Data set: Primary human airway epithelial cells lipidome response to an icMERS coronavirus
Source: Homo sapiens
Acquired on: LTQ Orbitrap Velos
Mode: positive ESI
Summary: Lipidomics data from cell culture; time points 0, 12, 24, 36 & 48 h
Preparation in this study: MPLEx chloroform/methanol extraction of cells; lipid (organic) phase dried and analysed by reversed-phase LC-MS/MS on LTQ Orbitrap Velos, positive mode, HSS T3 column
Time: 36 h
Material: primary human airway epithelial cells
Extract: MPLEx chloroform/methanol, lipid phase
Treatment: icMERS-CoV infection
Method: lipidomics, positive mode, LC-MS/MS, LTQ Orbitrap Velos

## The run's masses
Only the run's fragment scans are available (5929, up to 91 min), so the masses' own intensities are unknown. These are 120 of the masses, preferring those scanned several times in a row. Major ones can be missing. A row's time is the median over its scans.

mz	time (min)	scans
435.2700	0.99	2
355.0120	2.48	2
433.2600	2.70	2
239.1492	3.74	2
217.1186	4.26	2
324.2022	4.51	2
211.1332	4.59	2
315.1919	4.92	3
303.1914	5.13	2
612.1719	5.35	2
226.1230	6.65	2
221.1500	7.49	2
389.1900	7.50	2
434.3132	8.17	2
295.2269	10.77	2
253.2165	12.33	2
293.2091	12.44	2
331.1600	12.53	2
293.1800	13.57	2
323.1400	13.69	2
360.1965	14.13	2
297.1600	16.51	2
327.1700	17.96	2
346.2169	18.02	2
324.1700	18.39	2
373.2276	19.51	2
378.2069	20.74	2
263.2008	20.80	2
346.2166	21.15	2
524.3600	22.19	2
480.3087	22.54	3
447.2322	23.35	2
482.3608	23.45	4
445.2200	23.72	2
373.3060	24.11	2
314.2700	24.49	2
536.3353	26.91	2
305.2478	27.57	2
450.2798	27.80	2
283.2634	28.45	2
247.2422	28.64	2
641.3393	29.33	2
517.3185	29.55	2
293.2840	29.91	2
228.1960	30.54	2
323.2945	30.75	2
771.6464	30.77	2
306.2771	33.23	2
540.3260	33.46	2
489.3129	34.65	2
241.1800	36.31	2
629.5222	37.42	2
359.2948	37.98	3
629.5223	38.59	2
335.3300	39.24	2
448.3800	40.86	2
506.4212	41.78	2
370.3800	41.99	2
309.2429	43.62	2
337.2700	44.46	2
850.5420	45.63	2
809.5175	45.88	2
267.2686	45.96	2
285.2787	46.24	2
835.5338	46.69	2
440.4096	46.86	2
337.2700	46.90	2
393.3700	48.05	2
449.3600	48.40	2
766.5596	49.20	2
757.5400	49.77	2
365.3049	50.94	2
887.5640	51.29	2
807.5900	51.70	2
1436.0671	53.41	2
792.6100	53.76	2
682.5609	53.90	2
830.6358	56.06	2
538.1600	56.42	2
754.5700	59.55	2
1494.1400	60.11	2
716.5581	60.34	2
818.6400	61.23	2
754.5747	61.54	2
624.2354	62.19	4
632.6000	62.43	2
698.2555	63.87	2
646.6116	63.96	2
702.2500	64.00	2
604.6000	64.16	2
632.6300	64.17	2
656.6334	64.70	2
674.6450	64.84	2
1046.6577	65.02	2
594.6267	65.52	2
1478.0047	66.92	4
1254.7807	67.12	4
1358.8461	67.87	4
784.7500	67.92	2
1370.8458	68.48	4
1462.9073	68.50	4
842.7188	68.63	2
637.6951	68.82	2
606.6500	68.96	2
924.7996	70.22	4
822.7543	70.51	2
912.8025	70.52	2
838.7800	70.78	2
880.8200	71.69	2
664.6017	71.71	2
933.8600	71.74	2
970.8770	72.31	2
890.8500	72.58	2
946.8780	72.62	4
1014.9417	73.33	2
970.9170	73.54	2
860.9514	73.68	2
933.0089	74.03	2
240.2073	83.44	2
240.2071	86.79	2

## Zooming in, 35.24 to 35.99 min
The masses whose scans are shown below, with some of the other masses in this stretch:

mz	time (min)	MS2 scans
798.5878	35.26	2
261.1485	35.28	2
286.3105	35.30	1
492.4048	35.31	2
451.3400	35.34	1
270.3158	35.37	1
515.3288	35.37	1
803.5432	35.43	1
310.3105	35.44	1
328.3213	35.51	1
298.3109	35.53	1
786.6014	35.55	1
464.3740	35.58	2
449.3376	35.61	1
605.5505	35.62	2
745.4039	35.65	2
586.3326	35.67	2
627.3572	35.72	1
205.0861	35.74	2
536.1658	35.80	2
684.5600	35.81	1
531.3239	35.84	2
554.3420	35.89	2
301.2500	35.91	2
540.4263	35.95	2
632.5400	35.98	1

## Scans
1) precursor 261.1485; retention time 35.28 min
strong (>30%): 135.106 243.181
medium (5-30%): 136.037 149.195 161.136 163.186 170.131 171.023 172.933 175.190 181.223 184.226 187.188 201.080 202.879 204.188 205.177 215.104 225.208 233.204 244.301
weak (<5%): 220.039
The ion is C16H21O3+. This scan alone may not settle the call. Much of the strong signal is not assigned to this ion.

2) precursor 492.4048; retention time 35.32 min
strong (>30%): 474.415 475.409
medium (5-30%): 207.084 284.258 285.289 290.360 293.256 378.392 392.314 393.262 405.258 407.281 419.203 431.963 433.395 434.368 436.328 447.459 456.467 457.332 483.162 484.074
Best ion formula, uncertain: C30H54NO4+. Much of the strong signal is not assigned to this ion.

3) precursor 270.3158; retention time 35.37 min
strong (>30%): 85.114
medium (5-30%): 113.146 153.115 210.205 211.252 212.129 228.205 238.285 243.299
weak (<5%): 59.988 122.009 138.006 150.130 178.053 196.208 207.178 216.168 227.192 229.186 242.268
Best ion formula, uncertain: C18H40N+. Much of the strong signal is not assigned to this ion.

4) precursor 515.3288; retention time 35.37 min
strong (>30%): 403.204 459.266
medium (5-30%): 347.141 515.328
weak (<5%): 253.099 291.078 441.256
C31H48O4P+; most likely C31H47O4P as [M+H]+. No structure assigned. Confidence 0.85.
Annotated peaks: 347.141 C19H24O4P+; 403.204 C23H32O4P+; 459.266 C27H40O4P+ (C4H8 lost); 515.328 precursor

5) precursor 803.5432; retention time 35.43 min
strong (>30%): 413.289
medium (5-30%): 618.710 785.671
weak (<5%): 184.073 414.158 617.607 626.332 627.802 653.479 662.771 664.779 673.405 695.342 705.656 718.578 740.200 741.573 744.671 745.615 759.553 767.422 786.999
Best ion formula, uncertain: C48H76NaO8+. Confidence 0.57.

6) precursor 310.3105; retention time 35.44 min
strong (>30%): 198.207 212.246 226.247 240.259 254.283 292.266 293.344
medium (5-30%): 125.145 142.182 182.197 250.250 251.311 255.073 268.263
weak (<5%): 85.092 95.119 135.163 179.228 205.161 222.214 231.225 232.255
Best ion formula, uncertain: C20H40NO+. Much of the strong signal is not assigned to this ion.

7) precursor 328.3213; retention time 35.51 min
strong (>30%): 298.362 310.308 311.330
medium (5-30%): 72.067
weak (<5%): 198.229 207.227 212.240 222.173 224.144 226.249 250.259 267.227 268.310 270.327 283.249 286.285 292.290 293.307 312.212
Best ion formula, uncertain: C20H42NO2+. This scan alone may not settle the call.

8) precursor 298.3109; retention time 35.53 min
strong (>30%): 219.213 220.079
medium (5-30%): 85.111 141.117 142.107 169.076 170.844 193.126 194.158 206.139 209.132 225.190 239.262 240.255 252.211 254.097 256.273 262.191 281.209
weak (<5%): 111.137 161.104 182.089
Best ion formula, uncertain: C19H40NO+.

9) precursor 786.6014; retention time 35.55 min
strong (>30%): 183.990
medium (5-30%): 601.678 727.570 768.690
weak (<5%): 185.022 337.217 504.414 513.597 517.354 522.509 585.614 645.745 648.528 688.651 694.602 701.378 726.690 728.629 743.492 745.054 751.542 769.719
Best ion formula, uncertain: C44H85NO8P+. Much of the strong signal is not assigned to this ion.

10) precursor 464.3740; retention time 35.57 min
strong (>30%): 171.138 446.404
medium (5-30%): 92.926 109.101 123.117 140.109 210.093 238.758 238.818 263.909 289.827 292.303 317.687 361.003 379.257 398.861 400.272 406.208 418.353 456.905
Best ion formula, uncertain: C28H50NO4+.

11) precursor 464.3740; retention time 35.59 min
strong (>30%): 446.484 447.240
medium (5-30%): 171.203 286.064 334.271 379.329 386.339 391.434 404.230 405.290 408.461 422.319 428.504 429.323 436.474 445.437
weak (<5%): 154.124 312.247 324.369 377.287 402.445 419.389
Best ion formula, uncertain: C28H50NO4+. This scan alone may not settle the call. Much of the strong signal is not assigned to this ion.

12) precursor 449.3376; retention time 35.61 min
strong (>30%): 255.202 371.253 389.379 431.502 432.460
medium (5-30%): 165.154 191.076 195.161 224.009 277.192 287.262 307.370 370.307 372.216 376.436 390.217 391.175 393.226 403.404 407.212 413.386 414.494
Best ion formula, uncertain: C26H45N2O4+. Much of the strong signal is not assigned to this ion.

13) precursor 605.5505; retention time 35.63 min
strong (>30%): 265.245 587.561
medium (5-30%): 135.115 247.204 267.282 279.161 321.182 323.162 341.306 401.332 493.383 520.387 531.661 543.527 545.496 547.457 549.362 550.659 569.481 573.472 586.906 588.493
Best ion formula, uncertain: C39H73O4+.

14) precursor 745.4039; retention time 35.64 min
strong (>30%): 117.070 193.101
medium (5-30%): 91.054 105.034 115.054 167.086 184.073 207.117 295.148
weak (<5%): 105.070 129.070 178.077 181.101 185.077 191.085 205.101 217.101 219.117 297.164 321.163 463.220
Low-mass fragments fit 117.070 C9H9+, 115.054 C9H7+, 91.054 C7H7+. Formula: undetermined. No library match.

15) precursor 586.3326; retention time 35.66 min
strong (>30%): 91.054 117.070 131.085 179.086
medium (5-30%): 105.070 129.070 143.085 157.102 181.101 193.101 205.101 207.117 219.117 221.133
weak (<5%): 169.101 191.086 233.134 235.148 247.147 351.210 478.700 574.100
Low-mass fragments fit 157.102 C12H13+, 143.085 C11H11+, 131.085 C10H11+, 129.070 C10H9+, 117.070 C9H9+, 105.070 C8H9+, 91.054 C7H7+. Commonly read as 91.054 (benzyl or tropylium), though other structures fit. Tentative formulas, best first: C40H44NO3+, score 0.14. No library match.

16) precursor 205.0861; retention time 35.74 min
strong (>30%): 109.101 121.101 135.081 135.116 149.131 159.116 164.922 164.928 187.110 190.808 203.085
Best ion formula, uncertain: C12H13O3+. This spectrum alone may not be enough to confirm it.

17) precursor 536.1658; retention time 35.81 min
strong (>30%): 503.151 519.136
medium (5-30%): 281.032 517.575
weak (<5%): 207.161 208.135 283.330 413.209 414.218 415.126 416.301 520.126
Likely siloxane background ion. This scan alone may not settle the call. Confidence 0.93.

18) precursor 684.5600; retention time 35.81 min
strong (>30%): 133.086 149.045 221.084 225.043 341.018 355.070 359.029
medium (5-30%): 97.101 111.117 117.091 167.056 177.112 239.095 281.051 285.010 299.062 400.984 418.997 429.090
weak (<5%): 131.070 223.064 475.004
Likely siloxane background ion. Confidence 0.95.

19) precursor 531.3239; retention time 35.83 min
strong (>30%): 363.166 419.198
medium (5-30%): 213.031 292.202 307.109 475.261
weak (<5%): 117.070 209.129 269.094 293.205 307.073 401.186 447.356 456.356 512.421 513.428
Best ion formula, uncertain: C31H48O5P+. Confidence 0.62.
Annotated peaks: 213.031 C9H10O4P+; 307.109 C16H20O4P+; 419.198 C23H32O5P+; 475.261 C27H40O5P+ (C4H8 lost)

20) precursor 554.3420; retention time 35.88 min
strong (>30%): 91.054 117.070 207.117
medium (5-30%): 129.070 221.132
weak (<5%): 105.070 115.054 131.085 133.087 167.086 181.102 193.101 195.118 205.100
Low-mass fragments fit 129.070 C10H9+, 117.070 C9H9+, 91.054 C7H7+. Commonly read as 91.054 (benzyl or tropylium), though other structures fit. Tentative formulas, best first: C40H44NO+, score 0.44; C26H53NO9P+, score 0.10. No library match.

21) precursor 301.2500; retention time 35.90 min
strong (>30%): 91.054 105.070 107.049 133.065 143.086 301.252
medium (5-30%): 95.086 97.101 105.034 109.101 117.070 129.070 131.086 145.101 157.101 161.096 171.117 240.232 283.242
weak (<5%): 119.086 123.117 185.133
Best ion formula, uncertain: C21H33O+. Confidence 0.76.
Annotated peaks: 91.054 C7H7+; 95.086 C7H11+; 97.101 C7H13+; 105.034 C7H5O+; 105.070 C8H9+; 107.049 C7H7O+; 109.101 C8H13+; 117.070 C9H9+; 119.086 C9H11+; 123.117 C9H15+; 129.070 C10H9+; 131.086 C10H11+; 133.065 C9H9O+; 143.086 C11H11+; 145.101 C11H13+; 157.101 C12H13+; 161.096 C11H13O+; 171.117 C13H15+; 283.242 C21H31+ (H2O lost); 301.252 precursor

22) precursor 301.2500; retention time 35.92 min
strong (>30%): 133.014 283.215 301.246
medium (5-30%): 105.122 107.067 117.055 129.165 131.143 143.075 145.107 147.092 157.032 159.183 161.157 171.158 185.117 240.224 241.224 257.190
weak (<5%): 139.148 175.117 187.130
Low-mass fragments fit 131.143 C8H19O+, 117.055 C5H9O3+. Formula: undetermined. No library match.

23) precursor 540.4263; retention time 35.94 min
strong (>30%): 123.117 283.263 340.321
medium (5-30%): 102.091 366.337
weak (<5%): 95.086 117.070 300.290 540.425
C31H58NO6+; most likely C31H57NO6 as [M+H]+. No structure assigned. Confidence 0.80.
Annotated peaks: 102.091 C5H12NO+; 123.117 C9H15+; 283.263 C18H35O2+; 340.321 C21H42NO2+; 366.337 C23H44NO2+; 540.425 precursor
Possible structures for C31H57NO6 [M+H]+ (probability): 0.23 CCCCCCCCCCCCCCCC(=O)OCCN1C(C)(C)CC(OC(=O)CCC(=O)O)CC1(C)C (in silico); 0.77 none of these

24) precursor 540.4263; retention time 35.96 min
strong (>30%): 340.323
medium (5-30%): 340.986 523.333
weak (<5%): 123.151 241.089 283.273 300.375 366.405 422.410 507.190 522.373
Best ion formula, uncertain: C31H58NO6+. Confidence 0.74.
Annotated peaks: 340.323 C21H42NO2+

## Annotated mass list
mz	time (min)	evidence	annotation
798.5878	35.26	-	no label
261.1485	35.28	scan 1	probably C16H21O3+ (the spectrum may be mixed)
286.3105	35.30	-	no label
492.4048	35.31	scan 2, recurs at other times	tentatively C30H54NO4+ (the spectrum may be mixed) (perhaps background, or a peak's tail)
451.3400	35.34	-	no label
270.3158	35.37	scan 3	tentatively C18H40N+ (the spectrum may be mixed)
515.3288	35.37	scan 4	probably C31H47O4P [M+H]+
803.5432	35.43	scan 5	tentatively C48H76NaO8+
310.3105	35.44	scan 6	tentatively C20H40NO+ (the spectrum may be mixed)
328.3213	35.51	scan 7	tentatively C20H42NO2+
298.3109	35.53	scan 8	tentatively C19H40NO+
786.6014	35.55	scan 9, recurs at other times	tentatively C44H85NO8P+ (the spectrum may be mixed) (perhaps background, or a peak's tail)
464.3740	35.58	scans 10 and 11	tentatively C28H50NO4+
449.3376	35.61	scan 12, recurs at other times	tentatively C26H45N2O4+ (the spectrum may be mixed) (perhaps background, or a peak's tail)
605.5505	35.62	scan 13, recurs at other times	tentatively C39H73O4+ (perhaps background, or a peak's tail)
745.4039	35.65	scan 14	no label
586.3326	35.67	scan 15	no label
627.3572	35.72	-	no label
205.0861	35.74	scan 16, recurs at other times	tentatively C12H13O3+ (perhaps background, or a peak's tail)
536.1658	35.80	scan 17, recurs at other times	probably a siloxane background ion (perhaps background, or a peak's tail)
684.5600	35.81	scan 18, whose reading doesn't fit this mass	no label
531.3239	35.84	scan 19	tentatively C31H48O5P+
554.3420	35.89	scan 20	no label
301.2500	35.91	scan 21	tentatively C21H33O+
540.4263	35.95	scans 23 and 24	probably C31H57NO6 [M+H]+
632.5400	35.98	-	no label